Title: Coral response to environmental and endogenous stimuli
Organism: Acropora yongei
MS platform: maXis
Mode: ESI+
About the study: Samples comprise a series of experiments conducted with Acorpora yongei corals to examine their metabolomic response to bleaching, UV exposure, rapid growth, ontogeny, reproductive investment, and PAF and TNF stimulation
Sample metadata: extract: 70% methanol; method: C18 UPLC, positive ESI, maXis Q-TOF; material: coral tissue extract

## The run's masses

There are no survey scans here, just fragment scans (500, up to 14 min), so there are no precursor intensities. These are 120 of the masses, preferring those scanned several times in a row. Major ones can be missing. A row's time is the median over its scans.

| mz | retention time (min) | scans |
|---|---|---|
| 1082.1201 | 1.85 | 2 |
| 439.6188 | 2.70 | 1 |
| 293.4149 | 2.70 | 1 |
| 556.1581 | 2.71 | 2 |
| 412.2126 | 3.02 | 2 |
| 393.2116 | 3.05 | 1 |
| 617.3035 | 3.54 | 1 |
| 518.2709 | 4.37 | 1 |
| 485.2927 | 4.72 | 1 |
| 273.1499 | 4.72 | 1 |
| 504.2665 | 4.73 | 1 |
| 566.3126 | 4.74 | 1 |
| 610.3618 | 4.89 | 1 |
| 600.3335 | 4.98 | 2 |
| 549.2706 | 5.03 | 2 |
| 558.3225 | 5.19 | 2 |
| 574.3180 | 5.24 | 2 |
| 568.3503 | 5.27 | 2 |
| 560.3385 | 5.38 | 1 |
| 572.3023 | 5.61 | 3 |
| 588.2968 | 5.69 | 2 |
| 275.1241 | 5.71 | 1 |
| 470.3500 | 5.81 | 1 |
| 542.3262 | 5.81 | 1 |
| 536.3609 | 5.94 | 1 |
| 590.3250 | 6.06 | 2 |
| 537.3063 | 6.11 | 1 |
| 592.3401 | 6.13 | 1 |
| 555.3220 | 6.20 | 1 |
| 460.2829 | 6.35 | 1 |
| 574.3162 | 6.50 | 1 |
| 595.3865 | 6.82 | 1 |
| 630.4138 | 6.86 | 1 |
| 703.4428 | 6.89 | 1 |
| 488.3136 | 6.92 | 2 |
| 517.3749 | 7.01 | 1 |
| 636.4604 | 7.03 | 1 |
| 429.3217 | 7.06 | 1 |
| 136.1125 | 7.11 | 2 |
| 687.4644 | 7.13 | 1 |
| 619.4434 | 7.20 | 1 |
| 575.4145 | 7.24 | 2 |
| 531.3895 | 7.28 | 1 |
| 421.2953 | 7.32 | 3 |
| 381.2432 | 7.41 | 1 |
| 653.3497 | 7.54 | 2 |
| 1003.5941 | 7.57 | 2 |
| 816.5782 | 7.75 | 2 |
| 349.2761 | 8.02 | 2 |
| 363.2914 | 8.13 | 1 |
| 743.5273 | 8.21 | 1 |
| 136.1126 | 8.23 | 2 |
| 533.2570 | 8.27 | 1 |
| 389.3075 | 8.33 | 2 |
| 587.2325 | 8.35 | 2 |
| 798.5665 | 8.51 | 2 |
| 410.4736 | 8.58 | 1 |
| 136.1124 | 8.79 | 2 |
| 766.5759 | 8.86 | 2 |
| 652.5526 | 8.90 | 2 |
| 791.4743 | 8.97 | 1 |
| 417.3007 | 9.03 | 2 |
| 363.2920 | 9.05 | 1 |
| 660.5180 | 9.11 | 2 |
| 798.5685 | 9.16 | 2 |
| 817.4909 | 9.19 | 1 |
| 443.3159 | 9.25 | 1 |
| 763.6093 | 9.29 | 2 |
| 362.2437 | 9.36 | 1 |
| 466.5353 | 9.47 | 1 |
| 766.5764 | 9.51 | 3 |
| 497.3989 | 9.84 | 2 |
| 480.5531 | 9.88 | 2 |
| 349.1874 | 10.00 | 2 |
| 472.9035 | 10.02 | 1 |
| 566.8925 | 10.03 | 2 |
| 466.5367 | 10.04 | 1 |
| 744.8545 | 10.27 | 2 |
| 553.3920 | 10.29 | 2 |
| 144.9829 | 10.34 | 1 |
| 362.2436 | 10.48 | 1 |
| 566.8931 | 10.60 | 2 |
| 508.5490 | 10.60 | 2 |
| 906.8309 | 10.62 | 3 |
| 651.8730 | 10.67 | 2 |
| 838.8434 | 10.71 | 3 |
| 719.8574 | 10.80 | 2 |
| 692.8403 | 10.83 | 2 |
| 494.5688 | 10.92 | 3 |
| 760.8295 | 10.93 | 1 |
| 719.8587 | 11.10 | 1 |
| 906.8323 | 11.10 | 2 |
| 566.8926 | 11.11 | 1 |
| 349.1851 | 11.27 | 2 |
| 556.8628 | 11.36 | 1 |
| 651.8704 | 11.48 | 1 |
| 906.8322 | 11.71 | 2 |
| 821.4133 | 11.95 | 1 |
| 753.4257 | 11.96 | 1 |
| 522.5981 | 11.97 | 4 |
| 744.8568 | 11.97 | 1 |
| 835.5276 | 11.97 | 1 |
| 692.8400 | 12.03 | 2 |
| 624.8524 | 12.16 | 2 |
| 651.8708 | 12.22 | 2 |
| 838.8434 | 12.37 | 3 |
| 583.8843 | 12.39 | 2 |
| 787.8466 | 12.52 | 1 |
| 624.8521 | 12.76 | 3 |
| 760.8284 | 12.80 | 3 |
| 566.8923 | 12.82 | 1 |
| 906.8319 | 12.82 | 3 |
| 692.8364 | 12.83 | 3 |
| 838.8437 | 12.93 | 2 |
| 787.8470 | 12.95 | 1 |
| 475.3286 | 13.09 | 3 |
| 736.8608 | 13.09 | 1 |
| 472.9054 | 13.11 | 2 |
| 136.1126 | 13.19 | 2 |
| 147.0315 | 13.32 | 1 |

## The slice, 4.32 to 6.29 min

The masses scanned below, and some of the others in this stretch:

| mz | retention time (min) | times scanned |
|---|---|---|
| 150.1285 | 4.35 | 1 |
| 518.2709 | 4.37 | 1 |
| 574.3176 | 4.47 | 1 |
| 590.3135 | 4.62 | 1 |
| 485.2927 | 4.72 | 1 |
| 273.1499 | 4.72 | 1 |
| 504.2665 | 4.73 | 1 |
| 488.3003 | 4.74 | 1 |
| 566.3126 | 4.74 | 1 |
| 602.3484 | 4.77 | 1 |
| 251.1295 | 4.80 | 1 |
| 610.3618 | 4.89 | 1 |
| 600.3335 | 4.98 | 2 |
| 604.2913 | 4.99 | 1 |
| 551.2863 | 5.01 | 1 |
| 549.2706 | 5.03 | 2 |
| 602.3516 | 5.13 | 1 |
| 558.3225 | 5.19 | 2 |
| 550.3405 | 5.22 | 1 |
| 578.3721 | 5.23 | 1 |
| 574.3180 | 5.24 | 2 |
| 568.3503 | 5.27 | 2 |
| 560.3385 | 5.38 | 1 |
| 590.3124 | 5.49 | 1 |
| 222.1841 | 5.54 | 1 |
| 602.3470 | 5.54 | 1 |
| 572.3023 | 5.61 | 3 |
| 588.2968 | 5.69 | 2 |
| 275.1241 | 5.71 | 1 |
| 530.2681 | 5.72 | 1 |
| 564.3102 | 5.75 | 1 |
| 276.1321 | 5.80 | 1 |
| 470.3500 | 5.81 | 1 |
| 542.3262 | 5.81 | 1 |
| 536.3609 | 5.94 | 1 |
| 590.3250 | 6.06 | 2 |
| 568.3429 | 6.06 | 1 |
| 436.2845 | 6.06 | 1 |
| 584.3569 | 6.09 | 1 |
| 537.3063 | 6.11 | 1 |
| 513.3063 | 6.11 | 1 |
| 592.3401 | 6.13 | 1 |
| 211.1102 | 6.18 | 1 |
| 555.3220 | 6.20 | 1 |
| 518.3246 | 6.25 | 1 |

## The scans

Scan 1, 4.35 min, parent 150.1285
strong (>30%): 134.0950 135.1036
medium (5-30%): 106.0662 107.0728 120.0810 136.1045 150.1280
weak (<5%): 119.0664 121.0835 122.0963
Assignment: Best ion formula, uncertain: C10H16N+. A better scan would help confirm this.
Assigned peaks:
106.0662 C7H8N+ (C3H8 lost)
120.0810 C8H10N+ (C2H6 lost)
122.0963 C8H12N+ (C2H4 lost)
134.0950 C9H12N+ (CH4 lost)
150.1280 C10H16N+ (precursor)

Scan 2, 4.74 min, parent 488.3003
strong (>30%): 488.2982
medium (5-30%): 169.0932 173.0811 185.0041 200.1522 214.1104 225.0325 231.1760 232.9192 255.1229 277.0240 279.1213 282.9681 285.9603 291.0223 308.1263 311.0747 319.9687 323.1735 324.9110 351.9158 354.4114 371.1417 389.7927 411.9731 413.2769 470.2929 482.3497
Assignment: Best ion formula, uncertain: C26H43NNaO6+. A better scan would help confirm this.

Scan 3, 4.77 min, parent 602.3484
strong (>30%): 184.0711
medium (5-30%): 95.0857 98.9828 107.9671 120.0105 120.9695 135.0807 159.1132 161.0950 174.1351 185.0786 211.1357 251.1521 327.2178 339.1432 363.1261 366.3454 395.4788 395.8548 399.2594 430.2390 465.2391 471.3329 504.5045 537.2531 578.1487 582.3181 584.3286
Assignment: Best ion formula, uncertain: C30H53NO9P+. A better scan would help confirm this.
Assigned peaks:
95.0857 C7H11+
98.9828 H4O4P+
120.9695 C2H2O4P+
135.0807 C9H11O+
161.0950 C11H13O+
184.0711 C5H15NO4P+
185.0786 C9H13O4+
327.2178 C18H31O5+
584.3286 C30H51NO8P+ (H2O lost)

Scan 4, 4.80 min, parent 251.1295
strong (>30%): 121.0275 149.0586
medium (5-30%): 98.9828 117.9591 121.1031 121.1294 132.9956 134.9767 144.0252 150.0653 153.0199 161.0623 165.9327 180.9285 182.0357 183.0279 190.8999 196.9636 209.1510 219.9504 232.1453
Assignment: Best ion formula, uncertain: C14H19O4+. A better scan would help confirm this. Much of the strong signal is not assigned to this ion.

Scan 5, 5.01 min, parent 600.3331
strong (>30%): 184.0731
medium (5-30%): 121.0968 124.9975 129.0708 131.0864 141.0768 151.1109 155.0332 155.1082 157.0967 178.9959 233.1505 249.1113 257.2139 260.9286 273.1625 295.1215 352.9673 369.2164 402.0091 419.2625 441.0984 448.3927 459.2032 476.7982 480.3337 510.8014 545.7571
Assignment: Best ion formula, uncertain: C30H51NO9P+. A better scan would help confirm this.
Assigned peaks:
129.0708 C10H9+
131.0864 C10H11+
151.1109 C10H15O+
155.0332 C7H7O4+
155.1082 C9H15O2+
184.0731 C5H15NO4P+
249.1113 C14H17O4+
369.2164 C20H34O4P+
480.3337 C27H46NO6+

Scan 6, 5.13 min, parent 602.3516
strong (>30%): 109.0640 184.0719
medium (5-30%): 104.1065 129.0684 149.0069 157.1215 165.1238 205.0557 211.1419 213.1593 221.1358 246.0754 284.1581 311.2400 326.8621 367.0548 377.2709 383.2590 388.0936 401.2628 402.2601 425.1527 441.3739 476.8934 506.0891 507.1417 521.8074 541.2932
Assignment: Tentatively the lipid PC 22:4;O (C30H52NO9P, [M+H]+). A better scan would help confirm this.
Assigned peaks:
104.1065 C5H14NO+
109.0640 C7H9O+
129.0684 C10H9+
149.0069 C4H5O6+
157.1215 C9H17O2+
184.0719 C5H15NO4P+
221.1358 C10H21O5+
311.2400 C22H31O+
377.2709 C23H37O4+
401.2628 C18H42O7P+
541.2932 C28H46O8P+ (C2H7NO lost)

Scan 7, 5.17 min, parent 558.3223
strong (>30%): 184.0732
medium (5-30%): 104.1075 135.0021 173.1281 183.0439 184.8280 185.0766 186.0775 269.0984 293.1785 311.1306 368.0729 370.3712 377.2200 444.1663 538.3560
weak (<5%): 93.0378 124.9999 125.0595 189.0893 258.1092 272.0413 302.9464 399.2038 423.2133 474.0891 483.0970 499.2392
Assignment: Tentatively the lipid PC 20:4 (C28H48NO8P, [M+H]+). A better scan would help confirm this.
Assigned peaks:
104.1075 C5H14NO+
124.9999 C2H6O4P+
125.0595 C7H9O2+
183.0439 C12H7O2+
184.0732 C5H15NO4P+
189.0893 C12H13O2+
258.1092 C8H21NO6P+
269.0984 C20H13O+
423.2133 C19H36O8P+

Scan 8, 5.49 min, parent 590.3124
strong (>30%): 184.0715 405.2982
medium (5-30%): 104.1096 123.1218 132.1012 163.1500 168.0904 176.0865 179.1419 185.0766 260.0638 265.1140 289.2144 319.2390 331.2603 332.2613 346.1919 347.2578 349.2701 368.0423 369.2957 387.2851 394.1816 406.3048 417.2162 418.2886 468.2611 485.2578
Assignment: Likely formula C28H48NO10P ([M+H]+, ion C28H49NO10P+). A better scan would help confirm this.
Structure candidates for C28H48NO10P [M+H]+, most likely first:
CCCCCc1oc(C=CCCCCCCCCC(=O)OCC(O)COP(=O)(O)OCC(N)C(=O)O)c(C)c1C (in silico) (0.12)
other (0.88)
Assigned peaks:
132.1012 C6H14NO2+
179.1419 C12H19O+
184.0715 C5H15NO4P+
289.2144 C19H29O2+
331.2603 C22H35O2+
347.2578 C22H35O3+
349.2701 C22H37O3+
405.2982 C25H41O4+
406.3048 C21H45NO4P+
485.2578 C28H37O7+

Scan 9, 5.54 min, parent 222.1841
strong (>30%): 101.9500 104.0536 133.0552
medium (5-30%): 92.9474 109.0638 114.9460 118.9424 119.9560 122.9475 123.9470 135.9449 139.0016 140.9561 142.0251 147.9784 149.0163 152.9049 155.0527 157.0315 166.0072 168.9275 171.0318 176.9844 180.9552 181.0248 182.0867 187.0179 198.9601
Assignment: Best ion formula, uncertain: C12H25NNaO+. Another ion of the same compound would help confirm this. Much of the strong signal is not assigned to this ion.

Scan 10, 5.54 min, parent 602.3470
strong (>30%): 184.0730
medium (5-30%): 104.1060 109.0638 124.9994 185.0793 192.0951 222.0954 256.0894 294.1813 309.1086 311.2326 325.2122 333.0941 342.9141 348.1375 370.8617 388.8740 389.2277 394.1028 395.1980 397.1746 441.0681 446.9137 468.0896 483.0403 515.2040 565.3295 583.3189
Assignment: Tentatively the lipid PC 22:4;O (C30H52NO9P, [M+H]+).
Assigned peaks:
104.1060 C5H14NO+
109.0638 C7H9O+
124.9994 C2H6O4P+
184.0730 C5H15NO4P+
222.0954 C8H16NO6+
294.1813 C13H29NO4P+
311.2326 C15H36O4P+
348.1375 C11H27NO9P+
395.1980 C21H32O5P+
397.1746 C20H30O6P+

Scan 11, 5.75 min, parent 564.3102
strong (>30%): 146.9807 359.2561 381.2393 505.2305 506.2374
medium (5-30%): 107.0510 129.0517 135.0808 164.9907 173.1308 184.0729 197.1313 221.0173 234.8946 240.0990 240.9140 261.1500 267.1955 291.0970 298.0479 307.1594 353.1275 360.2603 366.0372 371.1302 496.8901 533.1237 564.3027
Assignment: Tentatively the lipid LPC 20:5 (C28H48NO7P, [M+Na]+).
Assigned peaks:
107.0510 C7H7O+
129.0517 C4H10NaO3+
135.0808 C9H11O+
146.9807 C2H5NaO4P+
261.1500 C16H21O3+
505.2305 C25H39NaO7P+ (C3H9N lost)
564.3027 C28H48NNaO7P+ (precursor)

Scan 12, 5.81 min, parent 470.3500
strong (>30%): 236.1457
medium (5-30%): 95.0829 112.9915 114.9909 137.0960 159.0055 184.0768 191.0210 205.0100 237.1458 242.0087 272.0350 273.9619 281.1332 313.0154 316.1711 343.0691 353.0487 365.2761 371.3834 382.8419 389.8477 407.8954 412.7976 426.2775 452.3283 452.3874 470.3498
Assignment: Best ion formula, uncertain: C26H48NO6+. A better scan would help confirm this.

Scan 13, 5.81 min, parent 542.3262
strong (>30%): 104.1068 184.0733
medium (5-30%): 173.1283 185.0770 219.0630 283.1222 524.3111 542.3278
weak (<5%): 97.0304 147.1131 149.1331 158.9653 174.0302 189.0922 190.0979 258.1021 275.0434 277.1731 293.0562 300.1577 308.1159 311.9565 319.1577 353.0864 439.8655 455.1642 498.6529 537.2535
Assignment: Comes out with scan 11, and the two masses fit one molecule, C28H48NO7P, as [M+Na]+ there and [M+H]+ here. Tentatively the lipid LPC 20:5 (C28H48NO7P, [M+H]+).
Assigned peaks:
104.1068 C5H14NO+
149.1331 C11H17+
174.0302 C6H9NO3P+
184.0733 C5H15NO4P+
189.0922 C12H13O2+
300.1577 C11H27NO6P+
524.3111 C28H47NO6P+ (H2O lost)
542.3278 C28H49NO7P+ (precursor)

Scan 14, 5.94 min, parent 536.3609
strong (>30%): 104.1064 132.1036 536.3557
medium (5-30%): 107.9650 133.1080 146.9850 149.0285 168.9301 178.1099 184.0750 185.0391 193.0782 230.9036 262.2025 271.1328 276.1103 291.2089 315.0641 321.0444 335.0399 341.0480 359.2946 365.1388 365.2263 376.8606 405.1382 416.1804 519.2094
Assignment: Best ion formula, uncertain: C30H50NO7+. A better scan would help confirm this.

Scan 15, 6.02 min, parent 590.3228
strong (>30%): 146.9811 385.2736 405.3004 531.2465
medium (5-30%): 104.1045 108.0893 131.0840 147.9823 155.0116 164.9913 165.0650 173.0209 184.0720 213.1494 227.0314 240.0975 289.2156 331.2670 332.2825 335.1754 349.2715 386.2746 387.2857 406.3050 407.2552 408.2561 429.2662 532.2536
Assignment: Tentatively the lipid LPC 22:6 (C30H50NO7P, [M+Na]+).
Assigned peaks:
146.9811 C2H5NaO4P+
164.9913 C2H7NaO5P+
213.1494 C12H21O3+
332.2825 C18H38NO4+
531.2465 C27H41NaO7P+ (C3H9N lost)

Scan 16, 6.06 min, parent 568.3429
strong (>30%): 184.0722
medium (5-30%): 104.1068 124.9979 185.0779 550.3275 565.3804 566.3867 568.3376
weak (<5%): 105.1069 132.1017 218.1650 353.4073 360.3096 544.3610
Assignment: Elutes with scan 15, and the two masses fit one molecule, C30H50NO7P, as [M+Na]+ there and [M+H]+ here. Tentatively the lipid LPC 22:6 (C30H50NO7P, [M+H]+).
Assigned peaks:
104.1068 C5H14NO+
124.9979 C2H6O4P+
184.0722 C5H15NO4P+
550.3275 C30H49NO6P+ (H2O lost)
568.3376 C30H51NO7P+ (precursor)

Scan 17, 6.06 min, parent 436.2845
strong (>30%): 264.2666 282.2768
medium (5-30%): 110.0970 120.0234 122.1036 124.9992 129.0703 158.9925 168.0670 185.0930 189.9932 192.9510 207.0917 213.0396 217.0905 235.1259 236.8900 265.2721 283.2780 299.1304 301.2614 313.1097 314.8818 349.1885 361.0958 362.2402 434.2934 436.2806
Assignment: Best ion formula, uncertain: C21H43NO6P+. A better scan would help confirm this.
Assigned peaks:
110.0970 C7H12N+
124.9992 C2H6O4P+
129.0703 C10H9+
168.0670 C8H10NO3+
185.0930 C6H18O4P+
264.2666 C18H34N+
282.2768 C18H36NO+
436.2806 C21H43NO6P+ (precursor)

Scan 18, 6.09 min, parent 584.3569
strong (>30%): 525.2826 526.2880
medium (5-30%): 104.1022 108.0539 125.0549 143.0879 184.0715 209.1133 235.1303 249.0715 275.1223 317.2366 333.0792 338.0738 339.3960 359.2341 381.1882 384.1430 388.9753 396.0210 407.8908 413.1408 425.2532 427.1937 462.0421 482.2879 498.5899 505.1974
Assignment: [M+Na]+ of C32H51NO7; a weak lead is LDGCC 22:6, CCC=CCC=CCC=CCC=CCC=CCC=CCCC(=O)OCC(O)COC(OCC[N+](C)(C)C)C(=O)[O-] or something close to it. Another ion of the same compound would help confirm this.
Assigned peaks:
184.0715 C10H11NNaO+
209.1133 C10H18NaO3+
275.1223 C14H20NaO4+
359.2341 C24H32NaO+
384.1430 C19H23NNaO6+
525.2826 C29H42NaO7+ (C3H9N lost)

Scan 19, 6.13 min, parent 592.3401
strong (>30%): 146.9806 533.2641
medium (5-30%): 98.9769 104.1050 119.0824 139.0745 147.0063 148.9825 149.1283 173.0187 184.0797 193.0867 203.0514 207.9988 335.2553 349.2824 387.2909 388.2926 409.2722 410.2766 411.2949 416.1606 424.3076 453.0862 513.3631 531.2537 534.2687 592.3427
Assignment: Probably LPC 22:5, C30H52NO7P, as [M+Na]+. A better scan would help confirm this.
Assigned peaks:
104.1050 C5H14NO+
146.9806 C2H5NaO4P+
193.0867 C11H13O3+
410.2766 C21H42NNaO3P+
533.2641 C27H43NaO7P+ (C3H9N lost)
592.3427 C30H52NNaO7P+ (precursor)

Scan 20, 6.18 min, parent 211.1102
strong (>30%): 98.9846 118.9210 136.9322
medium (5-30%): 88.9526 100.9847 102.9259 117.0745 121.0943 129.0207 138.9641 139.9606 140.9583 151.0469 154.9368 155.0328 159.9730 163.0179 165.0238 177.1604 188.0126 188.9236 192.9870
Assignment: Best ion formula, uncertain: C8H20O4P+. Much of the strong signal is not assigned to this ion.

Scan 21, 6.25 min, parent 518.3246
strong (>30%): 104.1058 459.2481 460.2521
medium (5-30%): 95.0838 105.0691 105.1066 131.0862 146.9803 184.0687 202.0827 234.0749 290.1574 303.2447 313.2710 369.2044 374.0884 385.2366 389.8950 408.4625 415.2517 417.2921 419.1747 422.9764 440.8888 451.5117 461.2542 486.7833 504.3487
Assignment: Probably LPC 16:0, C24H50NO7P, as [M+Na]+.
Assigned peaks:
104.1058 C5H14NO+
131.0862 C10H11+
146.9803 C2H5NaO4P+
313.2710 C19H37O3+
369.2044 C16H34O7P+
459.2481 C21H41NaO7P+ (C3H9N lost)

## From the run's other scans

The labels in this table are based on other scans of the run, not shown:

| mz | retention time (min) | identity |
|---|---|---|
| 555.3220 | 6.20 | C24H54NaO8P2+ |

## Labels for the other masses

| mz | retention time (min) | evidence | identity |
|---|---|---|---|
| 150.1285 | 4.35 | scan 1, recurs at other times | tentatively C10H16N+ (perhaps background, or a peak's tail) |
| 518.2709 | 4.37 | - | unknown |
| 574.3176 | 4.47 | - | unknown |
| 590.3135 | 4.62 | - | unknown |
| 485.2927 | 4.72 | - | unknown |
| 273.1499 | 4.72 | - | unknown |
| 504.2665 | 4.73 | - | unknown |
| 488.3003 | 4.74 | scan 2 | tentatively C26H43NNaO6+ |
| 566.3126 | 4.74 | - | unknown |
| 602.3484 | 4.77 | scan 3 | tentatively C30H53NO9P+ |
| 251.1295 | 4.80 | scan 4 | tentatively C14H19O4+ (the spectrum may be mixed) |
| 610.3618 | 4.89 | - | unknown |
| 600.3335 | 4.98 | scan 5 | tentatively C30H51NO9P+ |
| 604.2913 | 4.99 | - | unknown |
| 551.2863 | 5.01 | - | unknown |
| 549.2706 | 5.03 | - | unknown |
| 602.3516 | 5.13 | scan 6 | tentatively PC 22:4;O, C30H52NO9P [M+H]+ |
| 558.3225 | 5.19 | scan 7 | tentatively PC 20:4, C28H48NO8P [M+H]+ |
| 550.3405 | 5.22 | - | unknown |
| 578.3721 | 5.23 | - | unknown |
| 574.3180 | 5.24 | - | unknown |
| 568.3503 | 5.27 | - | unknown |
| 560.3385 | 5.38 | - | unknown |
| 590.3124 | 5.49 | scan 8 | probably C28H48NO10P [M+H]+ |
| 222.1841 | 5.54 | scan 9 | tentatively C12H25NNaO+ (the spectrum may be mixed) |
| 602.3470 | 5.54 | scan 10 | tentatively PC 22:4;O, C30H52NO9P [M+H]+ |
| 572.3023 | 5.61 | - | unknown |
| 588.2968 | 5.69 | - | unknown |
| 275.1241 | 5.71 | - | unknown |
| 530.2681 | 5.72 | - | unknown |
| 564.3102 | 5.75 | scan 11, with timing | probably [M+Na]+ of the molecule that gives 542.3262 (tentatively LPC 20:5) |
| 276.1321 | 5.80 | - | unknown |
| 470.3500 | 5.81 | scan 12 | tentatively C26H48NO6+ |
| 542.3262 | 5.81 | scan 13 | tentatively LPC 20:5, C28H48NO7P [M+H]+ |
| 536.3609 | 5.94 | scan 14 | tentatively C30H50NO7+ |
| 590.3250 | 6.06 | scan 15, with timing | probably [M+Na]+ of the molecule that gives 568.3429 (tentatively LPC 22:6) |
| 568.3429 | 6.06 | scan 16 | tentatively LPC 22:6, C30H50NO7P [M+H]+ |
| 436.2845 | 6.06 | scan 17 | tentatively C21H43NO6P+ |
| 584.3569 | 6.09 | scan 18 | tentatively LDGCC 22:6 or an isomer, C32H51NO7 [M+Na]+ |
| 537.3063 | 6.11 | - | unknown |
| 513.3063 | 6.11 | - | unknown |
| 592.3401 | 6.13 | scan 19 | likely LPC 22:5, C30H52NO7P [M+Na]+ |
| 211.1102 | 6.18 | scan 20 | tentatively C8H20O4P+ (the spectrum may be mixed) |
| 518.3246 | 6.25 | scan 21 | likely LPC 16:0, C24H50NO7P [M+Na]+ |

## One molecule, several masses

- At 5.81 min, 2 masses probably come from one molecule, tentatively LPC 20:5 (C28H48NO7P): 542.3262 [M+H]+ and 564.3102 [M+Na]+.
- At 6.06 min, 2 masses probably come from one molecule, tentatively LPC 22:6 (C30H50NO7P): 568.3429 [M+H]+ and 590.3250 [M+Na]+.